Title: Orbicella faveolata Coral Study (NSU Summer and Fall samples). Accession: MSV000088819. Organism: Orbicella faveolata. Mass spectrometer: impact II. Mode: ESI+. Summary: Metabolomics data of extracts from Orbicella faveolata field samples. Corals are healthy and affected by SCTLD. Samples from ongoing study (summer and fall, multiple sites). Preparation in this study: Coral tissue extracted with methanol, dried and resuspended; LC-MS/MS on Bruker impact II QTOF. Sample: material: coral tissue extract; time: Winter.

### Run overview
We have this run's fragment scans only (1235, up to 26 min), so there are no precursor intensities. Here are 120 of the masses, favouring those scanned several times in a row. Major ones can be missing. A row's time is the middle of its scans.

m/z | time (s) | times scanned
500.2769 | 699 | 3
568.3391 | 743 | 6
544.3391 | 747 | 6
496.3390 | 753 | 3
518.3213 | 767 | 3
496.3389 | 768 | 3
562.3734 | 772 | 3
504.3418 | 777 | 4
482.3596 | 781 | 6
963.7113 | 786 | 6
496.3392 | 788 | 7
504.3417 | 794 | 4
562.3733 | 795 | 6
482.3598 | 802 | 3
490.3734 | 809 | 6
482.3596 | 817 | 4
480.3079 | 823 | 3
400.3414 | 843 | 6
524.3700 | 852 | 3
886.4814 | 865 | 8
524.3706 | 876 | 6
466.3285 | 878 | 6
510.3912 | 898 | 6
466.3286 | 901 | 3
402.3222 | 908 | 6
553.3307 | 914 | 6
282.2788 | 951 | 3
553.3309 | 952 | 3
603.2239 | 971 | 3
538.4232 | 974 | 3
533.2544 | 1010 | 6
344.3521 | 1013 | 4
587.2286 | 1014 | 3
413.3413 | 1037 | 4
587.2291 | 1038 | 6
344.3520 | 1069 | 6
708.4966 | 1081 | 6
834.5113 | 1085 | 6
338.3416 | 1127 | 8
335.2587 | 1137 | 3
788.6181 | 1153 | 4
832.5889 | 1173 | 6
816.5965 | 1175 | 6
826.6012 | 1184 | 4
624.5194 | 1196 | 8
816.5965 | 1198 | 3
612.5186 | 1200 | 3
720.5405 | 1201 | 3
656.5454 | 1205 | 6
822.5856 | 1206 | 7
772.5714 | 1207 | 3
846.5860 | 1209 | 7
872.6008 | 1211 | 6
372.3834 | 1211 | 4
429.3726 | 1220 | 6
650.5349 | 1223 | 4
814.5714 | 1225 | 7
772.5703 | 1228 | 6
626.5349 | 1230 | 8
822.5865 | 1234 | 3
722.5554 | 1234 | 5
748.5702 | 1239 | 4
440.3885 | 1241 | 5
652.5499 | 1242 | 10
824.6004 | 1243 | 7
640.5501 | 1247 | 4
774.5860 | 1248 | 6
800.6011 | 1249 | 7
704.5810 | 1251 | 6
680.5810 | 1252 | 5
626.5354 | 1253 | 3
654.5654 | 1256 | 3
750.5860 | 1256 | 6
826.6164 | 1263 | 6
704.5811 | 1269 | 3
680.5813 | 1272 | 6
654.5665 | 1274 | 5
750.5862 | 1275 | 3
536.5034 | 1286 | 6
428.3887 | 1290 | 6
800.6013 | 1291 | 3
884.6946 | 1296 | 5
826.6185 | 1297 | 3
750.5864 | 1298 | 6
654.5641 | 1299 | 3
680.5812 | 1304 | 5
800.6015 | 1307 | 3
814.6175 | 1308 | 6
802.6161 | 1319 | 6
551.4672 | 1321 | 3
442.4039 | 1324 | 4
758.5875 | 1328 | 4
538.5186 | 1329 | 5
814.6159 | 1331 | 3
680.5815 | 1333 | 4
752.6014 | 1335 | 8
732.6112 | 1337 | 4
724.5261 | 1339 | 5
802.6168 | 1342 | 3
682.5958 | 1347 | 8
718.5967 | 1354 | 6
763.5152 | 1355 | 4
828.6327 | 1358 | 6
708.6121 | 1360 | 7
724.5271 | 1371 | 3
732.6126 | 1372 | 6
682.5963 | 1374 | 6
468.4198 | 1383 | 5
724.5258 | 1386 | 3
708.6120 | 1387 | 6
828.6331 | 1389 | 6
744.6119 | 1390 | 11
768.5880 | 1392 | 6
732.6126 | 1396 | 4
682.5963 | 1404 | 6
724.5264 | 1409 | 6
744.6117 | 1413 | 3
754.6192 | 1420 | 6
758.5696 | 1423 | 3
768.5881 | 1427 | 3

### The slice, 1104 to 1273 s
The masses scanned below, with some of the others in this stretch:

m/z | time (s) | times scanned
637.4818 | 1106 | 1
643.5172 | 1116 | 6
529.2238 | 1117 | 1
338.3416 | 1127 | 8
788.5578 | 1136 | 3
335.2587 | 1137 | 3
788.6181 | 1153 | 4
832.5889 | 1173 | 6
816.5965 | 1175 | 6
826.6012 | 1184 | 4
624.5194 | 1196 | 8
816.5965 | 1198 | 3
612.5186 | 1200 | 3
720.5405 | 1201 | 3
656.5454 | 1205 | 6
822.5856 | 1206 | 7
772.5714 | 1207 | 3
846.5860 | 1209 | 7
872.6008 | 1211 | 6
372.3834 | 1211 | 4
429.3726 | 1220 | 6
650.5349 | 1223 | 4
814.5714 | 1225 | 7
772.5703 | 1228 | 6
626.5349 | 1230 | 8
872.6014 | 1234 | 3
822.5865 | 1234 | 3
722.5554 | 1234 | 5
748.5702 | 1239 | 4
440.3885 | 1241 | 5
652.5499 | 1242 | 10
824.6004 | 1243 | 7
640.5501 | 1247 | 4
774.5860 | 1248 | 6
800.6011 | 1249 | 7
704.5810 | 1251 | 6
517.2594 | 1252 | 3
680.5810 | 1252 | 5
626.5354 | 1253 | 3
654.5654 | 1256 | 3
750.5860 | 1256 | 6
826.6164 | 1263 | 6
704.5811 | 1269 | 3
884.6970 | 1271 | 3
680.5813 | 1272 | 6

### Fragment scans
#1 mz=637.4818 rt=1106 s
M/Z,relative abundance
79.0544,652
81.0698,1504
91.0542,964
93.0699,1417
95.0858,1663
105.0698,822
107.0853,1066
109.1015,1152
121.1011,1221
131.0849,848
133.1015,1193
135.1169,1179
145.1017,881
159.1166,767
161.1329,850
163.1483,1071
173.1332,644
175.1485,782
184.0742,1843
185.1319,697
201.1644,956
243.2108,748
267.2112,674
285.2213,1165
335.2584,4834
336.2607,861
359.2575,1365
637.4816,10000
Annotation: Fragments with one fitting formula: 163.1483 C12H19+, 161.1329 C12H17+, 159.1166 C12H15+, 145.1017 C11H13+, 135.1169 C10H15+, 133.1015 C10H13+, 131.0849 C10H11+, 121.1011 C9H13+, 109.1015 C8H13+, 107.0853 C8H11+, 105.0698 C8H9+, 95.0858 C7H11+, 93.0699 C7H9+, 91.0542 C7H7+, 81.0698 C6H9+, 79.0544 C6H7+.

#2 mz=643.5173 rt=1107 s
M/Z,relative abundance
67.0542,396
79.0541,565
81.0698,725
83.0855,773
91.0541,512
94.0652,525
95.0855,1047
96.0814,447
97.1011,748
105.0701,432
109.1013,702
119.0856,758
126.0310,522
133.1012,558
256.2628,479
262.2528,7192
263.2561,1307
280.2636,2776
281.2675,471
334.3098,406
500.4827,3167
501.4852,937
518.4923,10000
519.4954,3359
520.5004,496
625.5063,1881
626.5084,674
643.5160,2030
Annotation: C36H72N2O5P+; most likely C36H71N2O5P as [M+H]+. No structure assigned.
Peak formulas, by exact mass: 643.5160: C36H72N2O5P+ precursor; 625.5063: C36H70N2O4P+ (loss of H2O); 518.4923: C34H64NO2+ (loss of C2H8NO3P); 500.4827: C34H62NO+; 334.3098: C22H40NO+; 280.2636: C18H34NO+; 262.2528: C18H32N+; 256.2628: C16H34NO+; 133.1012: C10H13+; 126.0310: C2H9NO3P+; 119.0856: C9H11+; 109.1013: C8H13+; 105.0701: C8H9+; 97.1011: C7H13+; 96.0814: C6H10N+; 95.0855: C7H11+; 94.0652: C6H8N+; 91.0541: C7H7+; 83.0855: C6H11+; 81.0698: C6H9+; 79.0541: C6H7+
Candidates for C36H71N2O5P [M+H]+, with the chance of each: 56% CCCCCCCCCC=CCCC=CC(O)C(COP(=O)(O)CCN)NC(=O)CCCCCCCCCCCCCCC; 44% none of these

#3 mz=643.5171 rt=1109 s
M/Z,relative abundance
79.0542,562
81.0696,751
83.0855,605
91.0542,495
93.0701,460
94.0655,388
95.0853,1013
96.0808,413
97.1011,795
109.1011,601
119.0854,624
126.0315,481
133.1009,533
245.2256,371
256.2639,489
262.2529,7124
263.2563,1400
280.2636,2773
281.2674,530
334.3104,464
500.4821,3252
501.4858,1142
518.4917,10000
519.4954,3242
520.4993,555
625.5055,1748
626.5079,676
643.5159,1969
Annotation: C36H72N2O5P+; most likely C36H71N2O5P as [M+H]+. No structure assigned.
Peak formulas, by exact mass: 643.5159: C36H72N2O5P+ precursor; 625.5055: C36H70N2O4P+ (loss of H2O); 518.4917: C34H64NO2+ (loss of C2H8NO3P); 500.4821: C34H62NO+; 334.3104: C22H40NO+; 280.2636: C18H34NO+; 262.2529: C18H32N+; 256.2639: C16H34NO+; 133.1009: C10H13+; 126.0315: C2H9NO3P+; 119.0854: C9H11+; 109.1011: C8H13+; 97.1011: C7H13+; 96.0808: C6H10N+; 95.0853: C7H11+; 93.0701: C7H9+; 91.0542: C7H7+; 83.0855: C6H11+; 81.0696: C6H9+; 79.0542: C6H7+
Candidates for C36H71N2O5P [M+H]+, with the chance of each: 56% CCCCCCCCCC=CCCC=CC(O)C(COP(=O)(O)CCN)NC(=O)CCCCCCCCCCCCCCC; 44% none of these

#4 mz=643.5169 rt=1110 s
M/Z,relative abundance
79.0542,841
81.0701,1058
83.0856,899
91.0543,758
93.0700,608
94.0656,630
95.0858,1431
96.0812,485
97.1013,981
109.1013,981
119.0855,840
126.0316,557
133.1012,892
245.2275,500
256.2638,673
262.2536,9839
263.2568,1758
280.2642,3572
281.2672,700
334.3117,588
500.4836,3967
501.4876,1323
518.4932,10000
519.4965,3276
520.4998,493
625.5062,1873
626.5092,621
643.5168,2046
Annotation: C36H72N2O5P+; most likely C36H71N2O5P as [M+H]+. No structure assigned.
Peak formulas, by exact mass: 643.5168: C36H72N2O5P+ precursor; 625.5062: C36H70N2O4P+ (loss of H2O); 518.4932: C34H64NO2+ (loss of C2H8NO3P); 500.4836: C34H62NO+; 334.3117: C22H40NO+; 280.2642: C18H34NO+; 262.2536: C18H32N+; 256.2638: C16H34NO+; 133.1012: C10H13+; 126.0316: C2H9NO3P+; 119.0855: C9H11+; 109.1013: C8H13+; 97.1013: C7H13+; 96.0812: C6H10N+; 95.0858: C7H11+; 94.0656: C6H8N+; 93.0700: C7H9+; 91.0543: C7H7+; 83.0856: C6H11+; 81.0701: C6H9+; 79.0542: C6H7+
Candidates for C36H71N2O5P [M+H]+, with the chance of each: 56% CCCCCCCCCC=CCCC=CC(O)C(COP(=O)(O)CCN)NC(=O)CCCCCCCCCCCCCCC; 44% none of these

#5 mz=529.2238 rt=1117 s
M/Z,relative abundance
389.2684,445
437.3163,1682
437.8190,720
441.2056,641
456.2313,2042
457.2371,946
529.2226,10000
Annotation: C33H29N4O3+; most likely C33H28N4O3 as [M+H]+. No structure assigned. A better scan would help confirm this.
Peak formulas, by exact mass: 529.2226: C33H29N4O3+ precursor; 456.2313: C31H28N4+•; 441.2056: C30H25N4+ (loss of C3H4O3)
Candidates for C33H28N4O3 [M+H]+, with the chance of each: 21% Cc1cc(C)c(-c2c3nc(cc4nc(cc5[nH]c(c6c7[nH]c2cc7C(=O)OC6=O)CC5(C)C)C=C4)C=C3)c(C)c1; 79% none of these

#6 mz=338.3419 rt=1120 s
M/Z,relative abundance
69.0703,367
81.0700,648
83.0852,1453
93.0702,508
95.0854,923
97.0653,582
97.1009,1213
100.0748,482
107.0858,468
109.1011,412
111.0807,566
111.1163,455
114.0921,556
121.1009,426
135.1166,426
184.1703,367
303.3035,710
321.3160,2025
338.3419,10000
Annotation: C22H44NO+; most likely C22H43NO as [M+H]+. No structure assigned. Likely class: Fatty Acyls.
Peak formulas, by exact mass: 338.3419: C22H44NO+ precursor; 321.3160: C22H41O+ (loss of NH3); 303.3035: C22H39+ (loss of H2O + NH3); 184.1703: C11H22NO+ (loss of C11H22); 135.1166: C10H15+; 121.1009: C9H13+; 114.0921: C6H12NO+; 111.1163: C8H15+; 111.0807: C7H11O+; 109.1011: C8H13+; 107.0858: C8H11+; 100.0748: C5H10NO+; 97.1009: C7H13+; 97.0653: C6H9O+; 95.0854: C7H11+; 93.0702: C7H9+; 83.0852: C6H11+; 81.0700: C6H9+; 69.0703: C5H9+

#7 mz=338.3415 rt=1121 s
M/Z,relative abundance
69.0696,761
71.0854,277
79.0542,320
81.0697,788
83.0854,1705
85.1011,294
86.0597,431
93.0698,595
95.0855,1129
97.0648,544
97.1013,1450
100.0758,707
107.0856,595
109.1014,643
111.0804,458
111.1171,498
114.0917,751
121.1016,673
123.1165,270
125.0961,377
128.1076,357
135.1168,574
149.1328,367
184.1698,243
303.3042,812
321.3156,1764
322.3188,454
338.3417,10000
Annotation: C22H44NO+; most likely C22H43NO as [M+H]+. No structure assigned. Likely class: Fatty Acyls.
Peak formulas, by exact mass: 338.3417: C22H44NO+ precursor; 321.3156: C22H41O+ (loss of NH3); 303.3042: C22H39+ (loss of H2O + NH3); 184.1698: C11H22NO+ (loss of C11H22); 149.1328: C11H17+; 135.1168: C10H15+; 128.1076: C7H14NO+; 125.0961: C8H13O+; 123.1165: C9H15+; 121.1016: C9H13+; 114.0917: C6H12NO+; 111.1171: C8H15+; 111.0804: C7H11O+; 109.1014: C8H13+; 107.0856: C8H11+; 100.0758: C5H10NO+; 97.1013: C7H13+; 97.0648: C6H9O+; 95.0855: C7H11+; 93.0698: C7H9+; 86.0597: C4H8NO+; 85.1011: C6H13+; 83.0854: C6H11+; 81.0697: C6H9+; 79.0542: C6H7+; 71.0854: C5H11+; 69.0696: C5H9+

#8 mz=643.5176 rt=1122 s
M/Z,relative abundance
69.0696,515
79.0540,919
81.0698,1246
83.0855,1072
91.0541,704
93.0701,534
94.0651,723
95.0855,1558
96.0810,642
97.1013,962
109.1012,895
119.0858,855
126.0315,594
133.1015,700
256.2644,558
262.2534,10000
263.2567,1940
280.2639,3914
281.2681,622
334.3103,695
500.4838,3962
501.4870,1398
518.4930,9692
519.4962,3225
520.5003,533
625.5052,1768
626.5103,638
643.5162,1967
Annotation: C36H72N2O5P+; most likely C36H71N2O5P as [M+H]+. No structure assigned.
Peak formulas, by exact mass: 643.5162: C36H72N2O5P+ precursor; 625.5052: C36H70N2O4P+ (loss of H2O); 518.4930: C34H64NO2+ (loss of C2H8NO3P); 500.4838: C34H62NO+; 334.3103: C22H40NO+; 280.2639: C18H34NO+; 262.2534: C18H32N+; 256.2644: C16H34NO+; 133.1015: C10H13+; 126.0315: C2H9NO3P+; 119.0858: C9H11+; 109.1012: C8H13+; 97.1013: C7H13+; 96.0810: C6H10N+; 95.0855: C7H11+; 94.0651: C6H8N+; 93.0701: C7H9+; 91.0541: C7H7+; 83.0855: C6H11+; 81.0698: C6H9+; 79.0540: C6H7+; 69.0696: C5H9+
Candidates for C36H71N2O5P [M+H]+, with the chance of each: 56% CCCCCCCCCC=CCCC=CC(O)C(COP(=O)(O)CCN)NC(=O)CCCCCCCCCCCCCCC; 44% none of these

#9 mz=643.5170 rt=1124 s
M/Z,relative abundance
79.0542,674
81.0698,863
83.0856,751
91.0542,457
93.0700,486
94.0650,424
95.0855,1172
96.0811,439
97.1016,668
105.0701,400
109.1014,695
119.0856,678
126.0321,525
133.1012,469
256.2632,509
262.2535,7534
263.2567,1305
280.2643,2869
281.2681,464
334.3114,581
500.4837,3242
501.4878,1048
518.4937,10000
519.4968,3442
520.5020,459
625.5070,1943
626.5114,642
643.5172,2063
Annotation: C36H72N2O5P+; most likely C36H71N2O5P as [M+H]+. No structure assigned.
Peak formulas, by exact mass: 643.5172: C36H72N2O5P+ precursor; 625.5070: C36H70N2O4P+ (loss of H2O); 518.4937: C34H64NO2+ (loss of C2H8NO3P); 500.4837: C34H62NO+; 334.3114: C22H40NO+; 280.2643: C18H34NO+; 262.2535: C18H32N+; 256.2632: C16H34NO+; 133.1012: C10H13+; 126.0321: C2H9NO3P+; 119.0856: C9H11+; 109.1014: C8H13+; 97.1016: C7H13+; 96.0811: C6H10N+; 95.0855: C7H11+; 94.0650: C6H8N+; 93.0700: C7H9+; 91.0542: C7H7+; 83.0856: C6H11+; 81.0698: C6H9+; 79.0542: C6H7+
Candidates for C36H71N2O5P [M+H]+, with the chance of each: 56% CCCCCCCCCC=CCCC=CC(O)C(COP(=O)(O)CCN)NC(=O)CCCCCCCCCCCCCCC; 44% none of these

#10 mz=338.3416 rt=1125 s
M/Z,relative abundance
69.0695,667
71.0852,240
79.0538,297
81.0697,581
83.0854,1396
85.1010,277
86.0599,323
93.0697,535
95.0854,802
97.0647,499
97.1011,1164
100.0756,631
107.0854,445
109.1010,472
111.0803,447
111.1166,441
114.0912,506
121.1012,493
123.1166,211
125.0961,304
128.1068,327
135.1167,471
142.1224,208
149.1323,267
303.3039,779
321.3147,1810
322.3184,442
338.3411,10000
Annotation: C22H44NO+; most likely C22H43NO as [M+H]+. No structure assigned. Likely class: Fatty Acyls.
Peak formulas, by exact mass: 338.3411: C22H44NO+ precursor; 321.3147: C22H41O+ (loss of NH3); 303.3039: C22H39+ (loss of H2O + NH3); 149.1323: C11H17+; 142.1224: C8H16NO+ (loss of C14H28); 135.1167: C10H15+; 128.1068: C7H14NO+; 125.0961: C8H13O+; 123.1166: C9H15+; 121.1012: C9H13+; 114.0912: C6H12NO+; 111.1166: C8H15+; 111.0803: C7H11O+; 109.1010: C8H13+; 107.0854: C8H11+; 100.0756: C5H10NO+; 97.1011: C7H13+; 97.0647: C6H9O+; 95.0854: C7H11+; 93.0697: C7H9+; 86.0599: C4H8NO+; 85.1010: C6H13+; 83.0854: C6H11+; 81.0697: C6H9+; 79.0538: C6H7+; 71.0852: C5H11+; 69.0695: C5H9+

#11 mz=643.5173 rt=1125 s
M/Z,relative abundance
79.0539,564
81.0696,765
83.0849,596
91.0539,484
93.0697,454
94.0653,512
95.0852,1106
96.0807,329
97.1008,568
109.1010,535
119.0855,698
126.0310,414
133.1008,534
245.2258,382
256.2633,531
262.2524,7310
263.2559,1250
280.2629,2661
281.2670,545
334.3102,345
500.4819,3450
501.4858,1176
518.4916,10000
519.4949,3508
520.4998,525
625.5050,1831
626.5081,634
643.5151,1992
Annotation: C36H72N2O5P+; most likely C36H71N2O5P as [M+H]+. No structure assigned.
Peak formulas, by exact mass: 643.5151: C36H72N2O5P+ precursor; 625.5050: C36H70N2O4P+ (loss of H2O); 518.4916: C34H64NO2+ (loss of C2H8NO3P); 500.4819: C34H62NO+; 280.2629: C18H34NO+; 262.2524: C18H32N+; 256.2633: C16H34NO+; 133.1008: C10H13+; 126.0310: C2H9NO3P+; 119.0855: C9H11+; 109.1010: C8H13+; 97.1008: C7H13+; 95.0852: C7H11+; 94.0653: C6H8N+; 93.0697: C7H9+; 91.0539: C7H7+; 83.0849: C6H11+; 81.0696: C6H9+; 79.0539: C6H7+
Candidates for C36H71N2O5P [M+H]+, with the chance of each: 56% CCCCCCCCCC=CCCC=CC(O)C(COP(=O)(O)CCN)NC(=O)CCCCCCCCCCCCCCC; 44% none of these

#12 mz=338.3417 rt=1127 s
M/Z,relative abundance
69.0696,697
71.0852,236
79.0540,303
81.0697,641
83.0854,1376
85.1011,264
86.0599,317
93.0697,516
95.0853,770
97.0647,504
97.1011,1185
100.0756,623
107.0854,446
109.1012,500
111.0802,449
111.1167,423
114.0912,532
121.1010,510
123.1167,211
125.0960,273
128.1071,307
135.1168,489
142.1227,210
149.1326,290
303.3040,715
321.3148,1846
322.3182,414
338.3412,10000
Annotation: C22H44NO+; most likely C22H43NO as [M+H]+. No structure assigned.
Peak formulas, by exact mass: 338.3412: C22H44NO+ precursor; 321.3148: C22H41O+ (loss of NH3); 303.3040: C22H39+ (loss of H2O + NH3); 149.1326: C11H17+; 142.1227: C8H16NO+ (loss of C14H28); 135.1168: C10H15+; 128.1071: C7H14NO+; 125.0960: C8H13O+; 123.1167: C9H15+; 121.1010: C9H13+; 114.0912: C6H12NO+; 111.1167: C8H15+; 111.0802: C7H11O+; 109.1012: C8H13+; 107.0854: C8H11+; 100.0756: C5H10NO+; 97.1011: C7H13+; 97.0647: C6H9O+; 95.0853: C7H11+; 93.0697: C7H9+; 86.0599: C4H8NO+; 85.1011: C6H13+; 83.0854: C6H11+; 81.0697: C6H9+; 79.0540: C6H7+; 71.0852: C5H11+; 69.0696: C5H9+

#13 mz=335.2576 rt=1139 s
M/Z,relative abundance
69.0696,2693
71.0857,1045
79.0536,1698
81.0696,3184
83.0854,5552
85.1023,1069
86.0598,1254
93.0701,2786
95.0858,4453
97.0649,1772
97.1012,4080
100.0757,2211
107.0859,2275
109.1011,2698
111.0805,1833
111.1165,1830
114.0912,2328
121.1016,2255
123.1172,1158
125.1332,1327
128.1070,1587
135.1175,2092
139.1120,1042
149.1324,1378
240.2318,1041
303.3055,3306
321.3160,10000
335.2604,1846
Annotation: Fragments with one fitting formula: 149.1324 C11H17+, 139.1120 C9H15O+, 128.1070 C7H14NO+, 123.1172 C9H15+, 121.1016 C9H13+, 114.0912 C6H12NO+, 111.1165 C8H15+, 111.0805 C7H11O+, 109.1011 C8H13+, 107.0859 C8H11+, 100.0757 C5H10NO+, 97.1012 C7H13+, 97.0649 C6H9O+, 95.0858 C7H11+, 93.0701 C7H9+, 86.0598 C4H8NO+, 83.0854 C6H11+, 81.0696 C6H9+, 79.0536 C6H7+, 71.0857 C5H11+, 69.0696 C5H9+.

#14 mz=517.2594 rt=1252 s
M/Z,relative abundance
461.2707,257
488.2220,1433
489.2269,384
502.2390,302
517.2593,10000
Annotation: Best ion formula, uncertain: C33H33N4O2+. A better scan would help confirm this.
Peak formulas, by exact mass: 517.2593: C33H33N4O2+ precursor; 488.2220: C31H28N4O2+•; 461.2707: C31H33N4+ (loss of C2O2)

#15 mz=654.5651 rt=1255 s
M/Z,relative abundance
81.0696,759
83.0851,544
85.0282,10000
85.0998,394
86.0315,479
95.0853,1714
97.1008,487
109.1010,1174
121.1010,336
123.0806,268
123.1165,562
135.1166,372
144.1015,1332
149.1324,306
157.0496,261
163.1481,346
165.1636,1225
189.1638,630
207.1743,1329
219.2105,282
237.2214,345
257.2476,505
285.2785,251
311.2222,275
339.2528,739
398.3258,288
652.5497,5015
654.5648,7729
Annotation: Candidate ion formulas, none certain: C39H76NO6+, score 0.87. Under C39H76NO6+: assigned ions: 339.2528 C20H35O4+, 257.2476 C16H33O2+, 207.1743 C14H23O+, 189.1638 C14H21+, 165.1636 C12H21+, 123.1165 C9H15+, 109.1010 C8H13+, 97.1008 C7H13+, 95.0853 C7H11+, 85.0282 C4H5O2+, 83.0851 C6H11+, 81.0696 C6H9+.

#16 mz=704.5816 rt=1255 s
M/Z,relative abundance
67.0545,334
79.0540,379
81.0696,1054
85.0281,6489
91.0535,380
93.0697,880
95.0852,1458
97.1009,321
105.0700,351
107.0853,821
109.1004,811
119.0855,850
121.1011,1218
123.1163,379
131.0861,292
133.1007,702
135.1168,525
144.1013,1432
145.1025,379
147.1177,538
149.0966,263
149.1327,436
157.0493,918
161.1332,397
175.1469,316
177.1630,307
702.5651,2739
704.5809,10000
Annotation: Candidate ion formulas, none certain: C43H78NO6+, score 0.86. Under C43H78NO6+: peaks explained: 177.1630 C13H21+, 175.1469 C13H19+, 161.1332 C12H17+, 157.0493 C7H9O4+, 149.1327 C11H17+, 149.0966 C10H13O+, 135.1168 C10H15+, 133.1007 C10H13+, 131.0861 C10H11+, 123.1163 C9H15+, 121.1011 C9H13+, 119.0855 C9H11+, 109.1004 C8H13+, 107.0853 C8H11+, 105.0700 C8H9+, 97.1009 C7H13+, 95.0852 C7H11+, 93.0697 C7H9+, 91.0535 C7H7+, 85.0281 C4H5O2+, 81.0696 C6H9+, 79.0540 C6H7+, 67.0545 C5H7+.

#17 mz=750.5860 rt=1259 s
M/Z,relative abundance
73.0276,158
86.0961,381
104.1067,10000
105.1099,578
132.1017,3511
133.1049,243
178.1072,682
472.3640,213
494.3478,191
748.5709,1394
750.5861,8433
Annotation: C44H80NO8+; most likely C44H79NO8 as [M+H]+. No structure assigned.
Peak formulas, by exact mass: 750.5861: C44H80NO8+ precursor; 178.1072: C7H16NO4+; 132.1017: C6H14NO2+; 104.1067: C5H14NO+

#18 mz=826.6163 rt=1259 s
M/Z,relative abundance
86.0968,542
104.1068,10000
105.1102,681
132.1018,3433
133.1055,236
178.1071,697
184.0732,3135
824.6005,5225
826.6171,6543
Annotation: Fragments with one fitting formula: 132.1018 C6H14NO2+, 104.1068 C5H14NO+, 86.0968 C5H12N+.

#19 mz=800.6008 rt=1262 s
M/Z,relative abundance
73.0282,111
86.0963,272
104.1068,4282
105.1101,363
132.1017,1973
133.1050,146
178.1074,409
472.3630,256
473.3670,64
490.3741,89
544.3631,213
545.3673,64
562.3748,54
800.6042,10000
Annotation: Best ion formula, uncertain: C48H82NO8+.
Peak formulas, by exact mass: 800.6042: C48H82NO8+ precursor; 544.3631: C32H50NO6+; 472.3630: C26H50NO6+; 178.1074: C7H16NO4+; 132.1017: C6H14NO2+; 104.1068: C5H14NO+; 86.0963: C5H12N+

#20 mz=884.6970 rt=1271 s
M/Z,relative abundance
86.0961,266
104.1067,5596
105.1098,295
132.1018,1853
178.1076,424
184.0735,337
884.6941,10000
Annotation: Fragments with one fitting formula: 132.1018 C6H14NO2+, 104.1067 C5H14NO+.

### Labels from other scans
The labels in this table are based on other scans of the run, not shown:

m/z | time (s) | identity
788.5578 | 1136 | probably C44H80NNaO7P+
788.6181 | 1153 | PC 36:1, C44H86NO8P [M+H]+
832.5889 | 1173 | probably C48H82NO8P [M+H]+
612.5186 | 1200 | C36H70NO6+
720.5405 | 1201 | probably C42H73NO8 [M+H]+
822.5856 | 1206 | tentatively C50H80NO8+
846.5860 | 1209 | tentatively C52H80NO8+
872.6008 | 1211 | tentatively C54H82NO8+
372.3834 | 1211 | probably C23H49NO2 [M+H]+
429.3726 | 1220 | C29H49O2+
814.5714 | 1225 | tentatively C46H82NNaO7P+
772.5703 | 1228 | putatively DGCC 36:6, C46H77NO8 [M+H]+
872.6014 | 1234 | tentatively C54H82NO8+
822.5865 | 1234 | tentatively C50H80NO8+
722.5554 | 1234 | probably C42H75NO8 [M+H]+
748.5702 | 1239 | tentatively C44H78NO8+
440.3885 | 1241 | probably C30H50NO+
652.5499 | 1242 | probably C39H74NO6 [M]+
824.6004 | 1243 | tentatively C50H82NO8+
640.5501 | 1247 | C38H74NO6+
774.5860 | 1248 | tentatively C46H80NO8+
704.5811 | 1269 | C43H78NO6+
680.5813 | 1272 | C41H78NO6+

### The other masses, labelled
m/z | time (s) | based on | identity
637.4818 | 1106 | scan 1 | unknown
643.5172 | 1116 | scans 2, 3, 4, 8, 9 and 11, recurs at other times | probably C36H71N2O5P [M+H]+ (perhaps background, or a peak's tail)
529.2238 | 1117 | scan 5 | probably C33H28N4O3 [M+H]+
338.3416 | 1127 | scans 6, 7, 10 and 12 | probably C22H43NO [M+H]+
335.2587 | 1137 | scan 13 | unknown
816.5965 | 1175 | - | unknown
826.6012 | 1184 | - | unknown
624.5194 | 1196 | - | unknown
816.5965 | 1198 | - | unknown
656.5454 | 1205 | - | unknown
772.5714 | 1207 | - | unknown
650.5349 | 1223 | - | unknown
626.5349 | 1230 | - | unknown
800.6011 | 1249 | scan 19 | tentatively C48H82NO8+
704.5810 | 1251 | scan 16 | unknown
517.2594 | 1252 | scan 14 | tentatively C33H33N4O2+
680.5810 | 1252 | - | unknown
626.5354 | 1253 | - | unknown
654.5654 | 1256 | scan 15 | unknown
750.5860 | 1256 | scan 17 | probably C44H79NO8 [M+H]+
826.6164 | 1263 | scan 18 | unknown
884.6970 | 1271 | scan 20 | unknown